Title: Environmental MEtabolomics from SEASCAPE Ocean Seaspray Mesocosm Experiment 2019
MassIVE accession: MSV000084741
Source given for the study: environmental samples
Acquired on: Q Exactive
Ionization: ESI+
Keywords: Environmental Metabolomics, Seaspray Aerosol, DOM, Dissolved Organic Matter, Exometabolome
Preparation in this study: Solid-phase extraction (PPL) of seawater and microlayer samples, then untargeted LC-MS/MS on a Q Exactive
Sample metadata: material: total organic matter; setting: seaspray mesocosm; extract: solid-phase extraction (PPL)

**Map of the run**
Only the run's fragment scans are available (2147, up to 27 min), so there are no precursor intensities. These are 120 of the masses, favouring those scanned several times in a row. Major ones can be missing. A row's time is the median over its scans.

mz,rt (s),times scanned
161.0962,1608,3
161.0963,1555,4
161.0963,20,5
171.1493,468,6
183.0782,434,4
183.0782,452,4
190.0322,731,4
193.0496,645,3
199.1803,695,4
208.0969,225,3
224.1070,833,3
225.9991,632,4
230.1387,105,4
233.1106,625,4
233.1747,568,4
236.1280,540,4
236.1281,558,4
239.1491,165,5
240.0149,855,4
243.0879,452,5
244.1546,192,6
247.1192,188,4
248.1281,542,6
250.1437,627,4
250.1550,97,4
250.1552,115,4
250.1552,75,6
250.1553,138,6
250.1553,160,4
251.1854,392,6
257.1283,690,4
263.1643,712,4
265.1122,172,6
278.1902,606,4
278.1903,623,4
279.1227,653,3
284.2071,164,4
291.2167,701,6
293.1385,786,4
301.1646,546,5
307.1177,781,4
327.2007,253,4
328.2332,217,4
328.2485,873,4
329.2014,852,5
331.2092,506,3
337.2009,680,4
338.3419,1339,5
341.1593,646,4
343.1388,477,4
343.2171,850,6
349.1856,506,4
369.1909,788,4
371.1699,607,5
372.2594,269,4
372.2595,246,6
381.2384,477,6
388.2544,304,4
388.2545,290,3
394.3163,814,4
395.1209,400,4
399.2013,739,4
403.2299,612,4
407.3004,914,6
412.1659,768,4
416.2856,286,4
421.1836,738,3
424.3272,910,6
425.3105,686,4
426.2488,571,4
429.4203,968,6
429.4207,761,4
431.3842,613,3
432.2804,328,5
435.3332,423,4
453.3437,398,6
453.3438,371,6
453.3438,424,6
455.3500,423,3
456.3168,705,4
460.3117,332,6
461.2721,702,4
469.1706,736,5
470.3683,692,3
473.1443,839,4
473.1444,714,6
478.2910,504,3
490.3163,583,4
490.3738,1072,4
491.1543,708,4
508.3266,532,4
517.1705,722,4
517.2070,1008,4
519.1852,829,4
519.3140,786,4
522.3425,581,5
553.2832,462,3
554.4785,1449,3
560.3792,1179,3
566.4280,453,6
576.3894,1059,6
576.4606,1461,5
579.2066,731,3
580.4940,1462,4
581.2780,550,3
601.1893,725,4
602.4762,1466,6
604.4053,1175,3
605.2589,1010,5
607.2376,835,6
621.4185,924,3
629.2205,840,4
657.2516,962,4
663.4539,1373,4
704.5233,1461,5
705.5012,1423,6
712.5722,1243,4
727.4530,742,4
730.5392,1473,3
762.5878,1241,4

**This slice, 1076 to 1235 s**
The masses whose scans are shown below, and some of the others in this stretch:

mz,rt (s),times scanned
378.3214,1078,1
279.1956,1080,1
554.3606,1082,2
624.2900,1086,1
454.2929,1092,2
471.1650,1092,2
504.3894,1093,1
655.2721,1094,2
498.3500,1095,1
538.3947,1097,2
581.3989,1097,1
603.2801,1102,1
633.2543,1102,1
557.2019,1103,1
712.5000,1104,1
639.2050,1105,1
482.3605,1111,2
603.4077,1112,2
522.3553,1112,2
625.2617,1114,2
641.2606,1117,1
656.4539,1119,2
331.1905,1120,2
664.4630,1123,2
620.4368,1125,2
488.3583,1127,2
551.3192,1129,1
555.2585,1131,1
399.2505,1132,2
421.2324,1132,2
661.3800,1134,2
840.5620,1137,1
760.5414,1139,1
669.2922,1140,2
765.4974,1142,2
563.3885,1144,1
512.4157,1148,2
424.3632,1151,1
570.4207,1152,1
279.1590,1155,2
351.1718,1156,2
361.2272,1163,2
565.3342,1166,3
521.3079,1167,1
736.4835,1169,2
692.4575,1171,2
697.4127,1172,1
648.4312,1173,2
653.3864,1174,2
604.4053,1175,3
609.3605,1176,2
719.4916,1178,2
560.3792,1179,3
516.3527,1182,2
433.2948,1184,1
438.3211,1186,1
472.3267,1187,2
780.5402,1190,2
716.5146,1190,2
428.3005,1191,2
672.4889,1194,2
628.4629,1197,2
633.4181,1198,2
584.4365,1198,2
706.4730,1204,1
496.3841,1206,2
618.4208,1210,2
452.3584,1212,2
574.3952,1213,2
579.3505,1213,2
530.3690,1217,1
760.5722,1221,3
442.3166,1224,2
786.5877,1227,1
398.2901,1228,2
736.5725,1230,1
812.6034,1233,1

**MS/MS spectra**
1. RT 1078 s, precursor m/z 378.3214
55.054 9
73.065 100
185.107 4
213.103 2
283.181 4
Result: Best ion formula, uncertain: C20H44NO5+. This scan alone may not settle the call.
Peak formulas, by exact mass:
73.065 C4H9O+
55.054 C4H7+

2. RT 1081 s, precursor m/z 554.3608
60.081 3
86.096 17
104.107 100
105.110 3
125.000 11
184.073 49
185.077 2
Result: Best ion formula, uncertain: C30H53NO6P+.
Peak formulas, by exact mass:
184.073 C5H15NO4P+
125.000 C2H6O4P+
104.107 C5H14NO+
86.096 C5H12N+

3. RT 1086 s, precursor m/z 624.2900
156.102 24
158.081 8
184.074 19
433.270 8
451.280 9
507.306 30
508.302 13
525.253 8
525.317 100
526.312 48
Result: Losses from the precursor: H3PO4 to 526.312. By mass alone: 158.081 C7H12NO3+, 156.102 C8H14NO2+.

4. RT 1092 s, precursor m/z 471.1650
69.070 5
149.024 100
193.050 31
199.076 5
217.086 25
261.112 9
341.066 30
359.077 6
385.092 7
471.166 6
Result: Best ion formula, uncertain: C25H27O9+. Possibly formed in the source.
Peak formulas, by exact mass:
471.166 precursor
385.092 C20H17O8+
359.077 C18H15O8+
341.066 C18H13O7+
261.112 C15H17O4+
217.086 C13H13O3+
199.076 C13H11O2+
193.050 C10H9O4+
149.024 C8H5O3+
69.070 C5H9+

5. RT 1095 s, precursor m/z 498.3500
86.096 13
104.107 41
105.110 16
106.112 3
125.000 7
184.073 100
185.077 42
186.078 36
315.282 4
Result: By mass alone: 104.107 C5H14NO+, 86.096 C5H12N+. Possible markers: 104.107 (choline).

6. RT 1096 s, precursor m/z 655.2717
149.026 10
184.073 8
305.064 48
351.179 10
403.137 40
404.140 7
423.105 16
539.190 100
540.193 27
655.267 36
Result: Likely formula C33H44O12 ([M+Na]+, ion C33H44NaO12+). This scan alone may not settle the call.
Peak formulas, by exact mass:
655.267 precursor
539.190 C27H32NaO10+
423.105 C21H20NaO8+
403.137 C19H24NaO8+
351.179 C19H27O6+
305.064 C13H14NaO7+

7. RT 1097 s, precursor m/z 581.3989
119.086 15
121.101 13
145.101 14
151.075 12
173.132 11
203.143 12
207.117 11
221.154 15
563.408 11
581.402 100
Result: Best ion formula, uncertain: C40H53O3+. Likely class: Prenol lipids.
Peak formulas, by exact mass:
581.402 precursor
221.154 C14H21O2+
207.117 C16H15+
203.143 C14H19O+
173.132 C13H17+
151.075 C9H11O2+
145.101 C11H13+
121.101 C9H13+
119.086 C9H11+

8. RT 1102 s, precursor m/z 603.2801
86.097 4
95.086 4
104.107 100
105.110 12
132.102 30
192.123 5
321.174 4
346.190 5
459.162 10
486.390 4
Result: Best ion formula, uncertain: C32H43O11+. Another ion of the same compound would help confirm this. Much of the strong signal is not assigned to this ion.

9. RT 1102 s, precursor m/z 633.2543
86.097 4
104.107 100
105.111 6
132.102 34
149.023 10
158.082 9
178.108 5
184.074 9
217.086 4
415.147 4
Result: Best ion formula, uncertain: C32H41O13+. This scan alone may not settle the call. Much of the strong signal is not assigned to this ion.

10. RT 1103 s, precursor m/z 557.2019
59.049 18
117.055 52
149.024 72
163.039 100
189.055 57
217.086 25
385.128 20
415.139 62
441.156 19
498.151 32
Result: Best ion formula, uncertain: C29H33O11+.
Peak formulas, by exact mass:
498.151 C26H26O10+•
415.139 C22H23O8+
385.128 C21H21O7+
217.086 C13H13O3+
189.055 C11H9O3+
163.039 C9H7O3+
149.024 C8H5O3+
117.055 C5H9O3+
59.049 C3H7O+

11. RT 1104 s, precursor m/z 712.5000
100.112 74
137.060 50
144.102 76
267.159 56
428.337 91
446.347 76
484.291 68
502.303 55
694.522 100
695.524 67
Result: By mass alone: 144.102 C7H14NO2+, 137.060 C8H9O2+, 100.112 C6H14N+.

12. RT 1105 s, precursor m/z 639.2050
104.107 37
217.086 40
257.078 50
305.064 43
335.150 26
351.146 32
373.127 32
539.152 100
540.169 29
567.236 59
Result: Likely formula C31H36O13 ([M+Na]+, ion C31H36NaO13+).
Peak formulas, by exact mass:
539.152 C26H28NaO11+
335.150 C18H23O6+
305.064 C13H14NaO7+
257.078 C13H14NaO4+
217.086 C13H13O3+

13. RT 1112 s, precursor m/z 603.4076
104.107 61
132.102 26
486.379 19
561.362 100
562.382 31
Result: Losses from the precursor: C3H6 to 561.362. By mass alone: 132.102 C6H14NO2+, 104.107 C5H14NO+. Possible markers: 104.107 (choline).

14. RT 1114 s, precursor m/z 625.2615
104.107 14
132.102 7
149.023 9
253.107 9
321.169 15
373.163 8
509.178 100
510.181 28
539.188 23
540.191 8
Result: Likely formula C32H42O11 ([M+Na]+, ion C32H42NaO11+).
Peak formulas, by exact mass:
539.188 C27H32NaO10+
509.178 C26H30NaO9+
373.163 C19H26NaO6+
321.169 C18H25O5+
253.107 C13H17O5+
149.023 C8H5O3+

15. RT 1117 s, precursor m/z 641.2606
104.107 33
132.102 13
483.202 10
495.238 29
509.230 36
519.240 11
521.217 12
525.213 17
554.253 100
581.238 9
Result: Likely formula C35H36N4O8 ([M+H]+, ion C35H37N4O8+). Likely class: Tetrapyrroles and derivatives.
Peak formulas, by exact mass:
581.238 C33H33N4O6+
554.253 C34H36NO6+
525.213 C30H29N4O5+
519.240 C32H31N4O3+
509.230 C31H31N3O4+•
132.102 C6H14NO2+
104.107 C5H14NO+

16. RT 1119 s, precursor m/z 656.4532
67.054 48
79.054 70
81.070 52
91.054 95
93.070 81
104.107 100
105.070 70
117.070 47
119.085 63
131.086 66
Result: Ranked ion formulas (unconfirmed): C39H62NO7+, score 0.59. Assuming C39H62NO7+: fragments: 131.086 C10H11+, 119.085 C9H11+, 117.070 C9H9+, 105.070 C8H9+, 104.107 C5H14NO+, 93.070 C7H9+, 91.054 C7H7+, 81.070 C6H9+, 79.054 C6H7+, 67.054 C5H7+.

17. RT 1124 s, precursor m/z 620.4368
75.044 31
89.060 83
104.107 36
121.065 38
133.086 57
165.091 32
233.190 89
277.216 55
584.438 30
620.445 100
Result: Ranked ion formulas (unconfirmed): C32H62NO10+, score 0.71. Assuming C32H62NO10+: fragments: 277.216 C18H29O2+, 233.190 C16H25O+, 165.091 C10H13O2+, 133.086 C6H13O3+, 121.065 C8H9O+, 89.060 C4H9O2+, 75.044 C3H7O2+.

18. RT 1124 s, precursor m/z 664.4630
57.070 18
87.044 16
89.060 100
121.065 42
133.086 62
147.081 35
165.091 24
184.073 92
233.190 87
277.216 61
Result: By mass alone: 165.091 C10H13O2+, 133.086 C6H13O3+, 121.065 C8H9O+, 89.060 C4H9O2+, 87.044 C4H7O2+, 57.070 C4H9+. Possible markers: 133.086 (polyethylene glycol unit), 89.060 (polyethylene glycol unit).

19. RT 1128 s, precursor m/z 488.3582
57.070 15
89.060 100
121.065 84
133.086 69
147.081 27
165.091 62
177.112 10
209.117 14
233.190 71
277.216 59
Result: Likely CC(C)(C)CC(C)(C)c1ccc(OCCOCCOCCOCCOCCOCCO)cc1 (C26H46O7, [M+NH4]+).
Peak formulas, by exact mass:
233.190 C16H25O+
209.117 C12H17O3+
165.091 C10H13O2+
147.081 C10H11O+
121.065 C8H9O+
57.070 C4H9+
Structure candidates for C26H46O7 [M+NH4]+, most likely first:
0.76 CC(C)(C)CC(C)(C)c1ccc(OCCOCCOCCOCCOCCOCCO)cc1
0.24 something else

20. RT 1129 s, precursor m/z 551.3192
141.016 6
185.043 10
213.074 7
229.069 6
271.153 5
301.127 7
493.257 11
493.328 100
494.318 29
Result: Composition C28H48NaO9+; not identified further. This scan alone may not settle the call.

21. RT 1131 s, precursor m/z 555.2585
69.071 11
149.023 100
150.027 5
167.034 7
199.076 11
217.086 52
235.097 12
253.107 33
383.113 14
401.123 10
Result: Best ion formula, uncertain: C31H39O9+. Another ion of the same compound would help confirm this.
Peak formulas, by exact mass:
401.123 C21H21O8+
383.113 C21H19O7+
253.107 C13H17O5+
235.097 C13H15O4+
217.086 C13H13O3+
199.076 C13H11O2+
167.034 C8H7O4+
149.023 C8H5O3+

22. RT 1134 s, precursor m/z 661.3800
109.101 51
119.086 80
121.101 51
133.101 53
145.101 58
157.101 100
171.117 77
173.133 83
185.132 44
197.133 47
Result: By mass alone: 173.133 C13H17+, 171.117 C13H15+, 157.101 C12H13+, 145.101 C11H13+, 133.101 C10H13+, 121.101 C9H13+, 119.086 C9H11+, 109.101 C8H13+.

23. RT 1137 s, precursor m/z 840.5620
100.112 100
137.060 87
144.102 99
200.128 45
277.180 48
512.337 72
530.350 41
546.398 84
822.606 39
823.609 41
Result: By mass alone: 144.102 C7H14NO2+, 137.060 C8H9O2+, 100.112 C6H14N+.

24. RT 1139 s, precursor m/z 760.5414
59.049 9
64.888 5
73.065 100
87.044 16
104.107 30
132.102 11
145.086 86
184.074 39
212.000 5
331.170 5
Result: By mass alone: 145.086 C7H13O3+, 132.102 C6H14NO2+, 104.107 C5H14NO+, 87.044 C4H7O2+, 73.065 C4H9O+, 59.049 C3H7O+. Possible markers: 104.107 (choline).

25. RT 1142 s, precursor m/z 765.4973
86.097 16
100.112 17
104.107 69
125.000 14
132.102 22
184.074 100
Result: By mass alone: 132.102 C6H14NO2+, 104.107 C5H14NO+, 100.112 C6H14N+, 86.097 C5H12N+. Possible markers: 104.107 (choline).

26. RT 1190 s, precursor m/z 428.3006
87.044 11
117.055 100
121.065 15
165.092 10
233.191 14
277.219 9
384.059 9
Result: Likely formula C23H38O6 ([M+NH4]+, ion C23H42NO6+).
Peak formulas, by exact mass:
165.092 C10H13O2+
121.065 C8H9O+
117.055 C5H9O3+
87.044 C4H7O2+
Structure candidates for C23H38O6 [M+NH4]+, most likely first:
0.17 COC(=O)COCCOCCOCCOc1ccc(C(C)(C)CC(C)(C)C)cc1 (in silico)
0.83 something else

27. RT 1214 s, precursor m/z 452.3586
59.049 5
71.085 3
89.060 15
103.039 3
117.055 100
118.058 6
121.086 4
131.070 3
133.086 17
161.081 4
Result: [M+NH4]+ of C23H46O7; a weak lead is CCCCCCCCCCCCOCCOCCOCCOCCOCC(=O)OC or something close to it.
Peak formulas, by exact mass:
161.081 C7H13O4+
133.086 C6H13O3+
117.055 C5H9O3+
89.060 C4H9O2+
59.049 C3H7O+

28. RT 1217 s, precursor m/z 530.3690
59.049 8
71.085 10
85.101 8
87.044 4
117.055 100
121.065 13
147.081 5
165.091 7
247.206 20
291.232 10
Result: [M+NH4]+ of C28H48O8; a weak lead is CCCCCCCCCc1ccc(OCCOCCOCCOCCOCCOCC(=O)OC)cc1 or something close to it.
Peak formulas, by exact mass:
291.232 C19H31O2+
247.206 C17H27O+
165.091 C10H13O2+
147.081 C10H11O+
121.065 C8H9O+
117.055 C5H9O3+
87.044 C4H7O2+
85.101 C6H13+
71.085 C5H11+
59.049 C3H7O+
Structure candidates for C28H48O8 [M+NH4]+, most likely first:
0.27 CCCCCCCCCc1ccc(OCCOCCOCCOCCOCCOCC(=O)OC)cc1
0.09 CCCCCCC(C)(C)c1ccc(OCCOCCOCCOCCOCCOCC(=O)OC)cc1 (in silico)
0.64 something else

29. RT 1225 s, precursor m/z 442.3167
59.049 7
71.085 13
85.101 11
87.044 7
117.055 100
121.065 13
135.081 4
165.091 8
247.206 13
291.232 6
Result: Composition C24H44NO6+; not identified further.
Peak formulas, by exact mass:
291.232 C19H31O2+
247.206 C17H27O+
165.091 C10H13O2+
135.081 C9H11O+
121.065 C8H9O+
117.055 C5H9O3+
87.044 C4H7O2+
85.101 C6H13+
71.085 C5H11+
59.049 C3H7O+

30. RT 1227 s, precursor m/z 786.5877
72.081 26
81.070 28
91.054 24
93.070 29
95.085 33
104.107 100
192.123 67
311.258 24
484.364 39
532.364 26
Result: Best ion formula, uncertain: C47H80NO8+.
Peak formulas, by exact mass:
532.364 C31H50NO6+
484.364 C27H50NO6+
311.258 C19H35O3+
192.123 C8H18NO4+
104.107 C5H14NO+
95.085 C7H11+
93.070 C7H9+
91.054 C7H7+
81.070 C6H9+
72.081 C4H10N+

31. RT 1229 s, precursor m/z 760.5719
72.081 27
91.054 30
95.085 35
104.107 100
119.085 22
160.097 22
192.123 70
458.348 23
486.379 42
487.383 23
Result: Likely formula C45H77NO8 ([M+H]+, ion C45H78NO8+). Likely class: Glycerolipids.
Peak formulas, by exact mass:
486.379 C27H52NO6+
458.348 C25H48NO6+
192.123 C8H18NO4+
160.097 C7H14NO3+
119.085 C9H11+
104.107 C5H14NO+
95.085 C7H11+
91.054 C7H7+
72.081 C4H10N+

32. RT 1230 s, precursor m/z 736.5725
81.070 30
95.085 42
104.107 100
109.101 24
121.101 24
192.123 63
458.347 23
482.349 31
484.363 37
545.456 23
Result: Best ion formula, uncertain: C43H78NO8+.
Peak formulas, by exact mass:
545.456 C35H61O4+
484.363 C27H50NO6+
482.349 C27H48NO6+
458.347 C25H48NO6+
192.123 C8H18NO4+
121.101 C9H13+
109.101 C8H13+
95.085 C7H11+
81.070 C6H9+

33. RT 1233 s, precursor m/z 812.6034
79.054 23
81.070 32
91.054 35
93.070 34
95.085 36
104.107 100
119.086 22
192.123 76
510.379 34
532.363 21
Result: By mass alone: 119.086 C9H11+, 104.107 C5H14NO+, 95.085 C7H11+, 93.070 C7H9+, 91.054 C7H7+, 81.070 C6H9+, 79.054 C6H7+. Possible markers: 104.107 (choline), 91.054 (benzyl or tropylium).

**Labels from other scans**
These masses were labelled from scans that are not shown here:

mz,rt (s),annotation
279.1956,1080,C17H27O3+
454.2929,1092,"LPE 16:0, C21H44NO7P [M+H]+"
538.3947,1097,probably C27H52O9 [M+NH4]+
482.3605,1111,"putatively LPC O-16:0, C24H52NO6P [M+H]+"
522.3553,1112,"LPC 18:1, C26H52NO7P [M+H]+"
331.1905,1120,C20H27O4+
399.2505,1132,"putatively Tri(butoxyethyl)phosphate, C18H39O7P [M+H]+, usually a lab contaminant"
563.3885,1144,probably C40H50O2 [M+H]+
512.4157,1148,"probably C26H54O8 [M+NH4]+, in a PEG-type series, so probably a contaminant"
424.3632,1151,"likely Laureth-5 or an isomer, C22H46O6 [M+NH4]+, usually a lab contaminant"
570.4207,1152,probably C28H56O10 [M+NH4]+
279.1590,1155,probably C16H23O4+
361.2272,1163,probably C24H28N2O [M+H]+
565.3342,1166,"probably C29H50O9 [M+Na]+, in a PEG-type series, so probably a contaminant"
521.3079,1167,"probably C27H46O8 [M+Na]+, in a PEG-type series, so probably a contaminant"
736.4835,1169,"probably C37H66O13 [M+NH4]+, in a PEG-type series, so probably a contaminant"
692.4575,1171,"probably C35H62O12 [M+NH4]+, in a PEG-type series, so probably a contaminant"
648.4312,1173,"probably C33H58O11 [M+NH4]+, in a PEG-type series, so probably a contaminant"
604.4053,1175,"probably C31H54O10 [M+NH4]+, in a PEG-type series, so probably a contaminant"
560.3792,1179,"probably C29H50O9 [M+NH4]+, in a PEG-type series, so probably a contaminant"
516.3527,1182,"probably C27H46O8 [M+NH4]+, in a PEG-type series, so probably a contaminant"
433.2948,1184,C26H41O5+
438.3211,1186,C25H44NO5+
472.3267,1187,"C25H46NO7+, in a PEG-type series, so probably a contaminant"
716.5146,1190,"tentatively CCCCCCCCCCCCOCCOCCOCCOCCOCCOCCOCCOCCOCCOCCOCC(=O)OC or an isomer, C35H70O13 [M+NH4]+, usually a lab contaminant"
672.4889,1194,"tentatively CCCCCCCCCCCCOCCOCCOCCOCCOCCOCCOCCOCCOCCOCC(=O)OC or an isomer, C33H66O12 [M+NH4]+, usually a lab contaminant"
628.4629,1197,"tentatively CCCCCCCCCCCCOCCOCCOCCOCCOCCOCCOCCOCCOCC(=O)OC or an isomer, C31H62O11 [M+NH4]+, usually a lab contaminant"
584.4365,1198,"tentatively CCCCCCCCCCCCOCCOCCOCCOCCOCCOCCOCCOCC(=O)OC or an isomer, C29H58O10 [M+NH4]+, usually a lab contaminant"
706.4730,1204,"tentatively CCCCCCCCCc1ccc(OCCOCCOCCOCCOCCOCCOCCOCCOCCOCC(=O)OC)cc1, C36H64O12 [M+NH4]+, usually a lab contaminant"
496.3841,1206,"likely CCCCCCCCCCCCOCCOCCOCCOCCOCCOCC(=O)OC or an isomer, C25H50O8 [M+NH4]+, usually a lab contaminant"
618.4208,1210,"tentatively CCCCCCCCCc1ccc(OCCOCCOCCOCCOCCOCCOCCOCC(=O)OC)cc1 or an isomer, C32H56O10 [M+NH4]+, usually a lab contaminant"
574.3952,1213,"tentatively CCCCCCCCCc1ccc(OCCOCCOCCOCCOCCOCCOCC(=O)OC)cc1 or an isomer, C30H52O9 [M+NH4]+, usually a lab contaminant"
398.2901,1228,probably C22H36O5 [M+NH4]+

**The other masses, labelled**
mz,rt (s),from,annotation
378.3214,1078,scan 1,tentatively C20H44NO5+
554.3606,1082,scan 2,tentatively C30H53NO6P+
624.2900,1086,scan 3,unknown
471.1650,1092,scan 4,tentatively C25H27O9+
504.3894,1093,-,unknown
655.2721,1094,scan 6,probably C33H44O12 [M+Na]+
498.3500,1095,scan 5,unknown
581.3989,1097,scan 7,tentatively C40H53O3+
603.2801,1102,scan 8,tentatively C32H43O11+ (the spectrum may be mixed)
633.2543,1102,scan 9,tentatively C32H41O13+ (the spectrum may be mixed)
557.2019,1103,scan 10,tentatively C29H33O11+
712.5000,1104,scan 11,unknown
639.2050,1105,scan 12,probably C31H36O13 [M+Na]+
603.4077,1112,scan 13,unknown
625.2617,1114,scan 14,probably C32H42O11 [M+Na]+
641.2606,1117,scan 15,probably C35H36N4O8 [M+H]+
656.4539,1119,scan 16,unknown
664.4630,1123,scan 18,unknown
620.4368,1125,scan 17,unknown
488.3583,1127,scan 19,"likely CC(C)(C)CC(C)(C)c1ccc(OCCOCCOCCOCCOCCOCCO)cc1, C26H46O7 [M+NH4]+, usually a lab contaminant"
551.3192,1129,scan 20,probably C28H48NaO9+
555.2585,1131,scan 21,tentatively C31H39O9+
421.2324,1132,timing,"probably [M+Na]+ of the molecule that gives 399.2505 (putatively Tri(butoxyethyl)phosphate), usually a lab contaminant"
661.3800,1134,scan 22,unknown
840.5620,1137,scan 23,unknown
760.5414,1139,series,"probably a PEG-type polymer or detergent, in a series 44.026 Da apart in neutral mass"
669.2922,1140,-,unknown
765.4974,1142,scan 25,unknown
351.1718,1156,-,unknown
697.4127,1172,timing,"probably [M+Na]+ of the molecule that gives 692.4575 (C35H62O12), in a PEG-type series, so probably a contaminant"
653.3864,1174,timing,"probably [M+Na]+ of the molecule that gives 648.4312 (C33H58O11), in a PEG-type series, so probably a contaminant"
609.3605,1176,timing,"probably [M+Na]+ of the molecule that gives 604.4053 (C31H54O10), in a PEG-type series, so probably a contaminant"
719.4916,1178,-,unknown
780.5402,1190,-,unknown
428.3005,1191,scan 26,"probably C23H38O6 [M+NH4]+, in a PEG-type series, so probably a contaminant"
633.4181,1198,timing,"probably [M+Na]+ of the molecule that gives 628.4629 (C31H62O11), usually a lab contaminant"
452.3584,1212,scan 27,"tentatively CCCCCCCCCCCCOCCOCCOCCOCCOCC(=O)OC or an isomer, C23H46O7 [M+NH4]+, usually a lab contaminant"
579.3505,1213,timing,"probably [M+Na]+ of the molecule that gives 574.3952 (C30H52O9), usually a lab contaminant"
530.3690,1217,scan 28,"tentatively CCCCCCCCCc1ccc(OCCOCCOCCOCCOCCOCC(=O)OC)cc1 or an isomer, C28H48O8 [M+NH4]+, usually a lab contaminant"
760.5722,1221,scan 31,probably C45H77NO8 [M+H]+
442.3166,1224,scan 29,C24H44NO6+
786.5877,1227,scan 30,tentatively C47H80NO8+
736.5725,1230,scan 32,tentatively C43H78NO8+
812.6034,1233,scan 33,unknown

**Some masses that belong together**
- At 1132 s, 2 masses probably come from one molecule, putatively Tri(butoxyethyl)phosphate (C18H39O7P), usually a lab contaminant: 399.2505 [M+H]+ and 421.2324 [M+Na]+.
- At 1171 s, 2 masses probably come from one molecule, C35H62O12, in a PEG-type series, so probably a contaminant: 692.4575 [M+NH4]+ and 697.4127 [M+Na]+.
- At 1173 s, 2 masses probably come from one molecule, C33H58O11, in a PEG-type series, so probably a contaminant: 648.4312 [M+NH4]+ and 653.3864 [M+Na]+.
- At 1175 s, 2 masses probably come from one molecule, C31H54O10, in a PEG-type series, so probably a contaminant: 604.4053 [M+NH4]+ and 609.3605 [M+Na]+.
- At 1197 s, 2 masses probably come from one molecule, tentatively CCCCCCCCCCCCOCCOCCOCCOCCOCCOCCOCCOCCOCC(=O)OC or an isomer (C31H62O11), usually a lab contaminant: 628.4629 [M+NH4]+ and 633.4181 [M+Na]+.
- At 1213 s, 2 masses probably come from one molecule, tentatively CCCCCCCCCc1ccc(OCCOCCOCCOCCOCCOCCOCC(=O)OC)cc1 or an isomer (C30H52O9), usually a lab contaminant: 574.3952 [M+NH4]+ and 579.3505 [M+Na]+.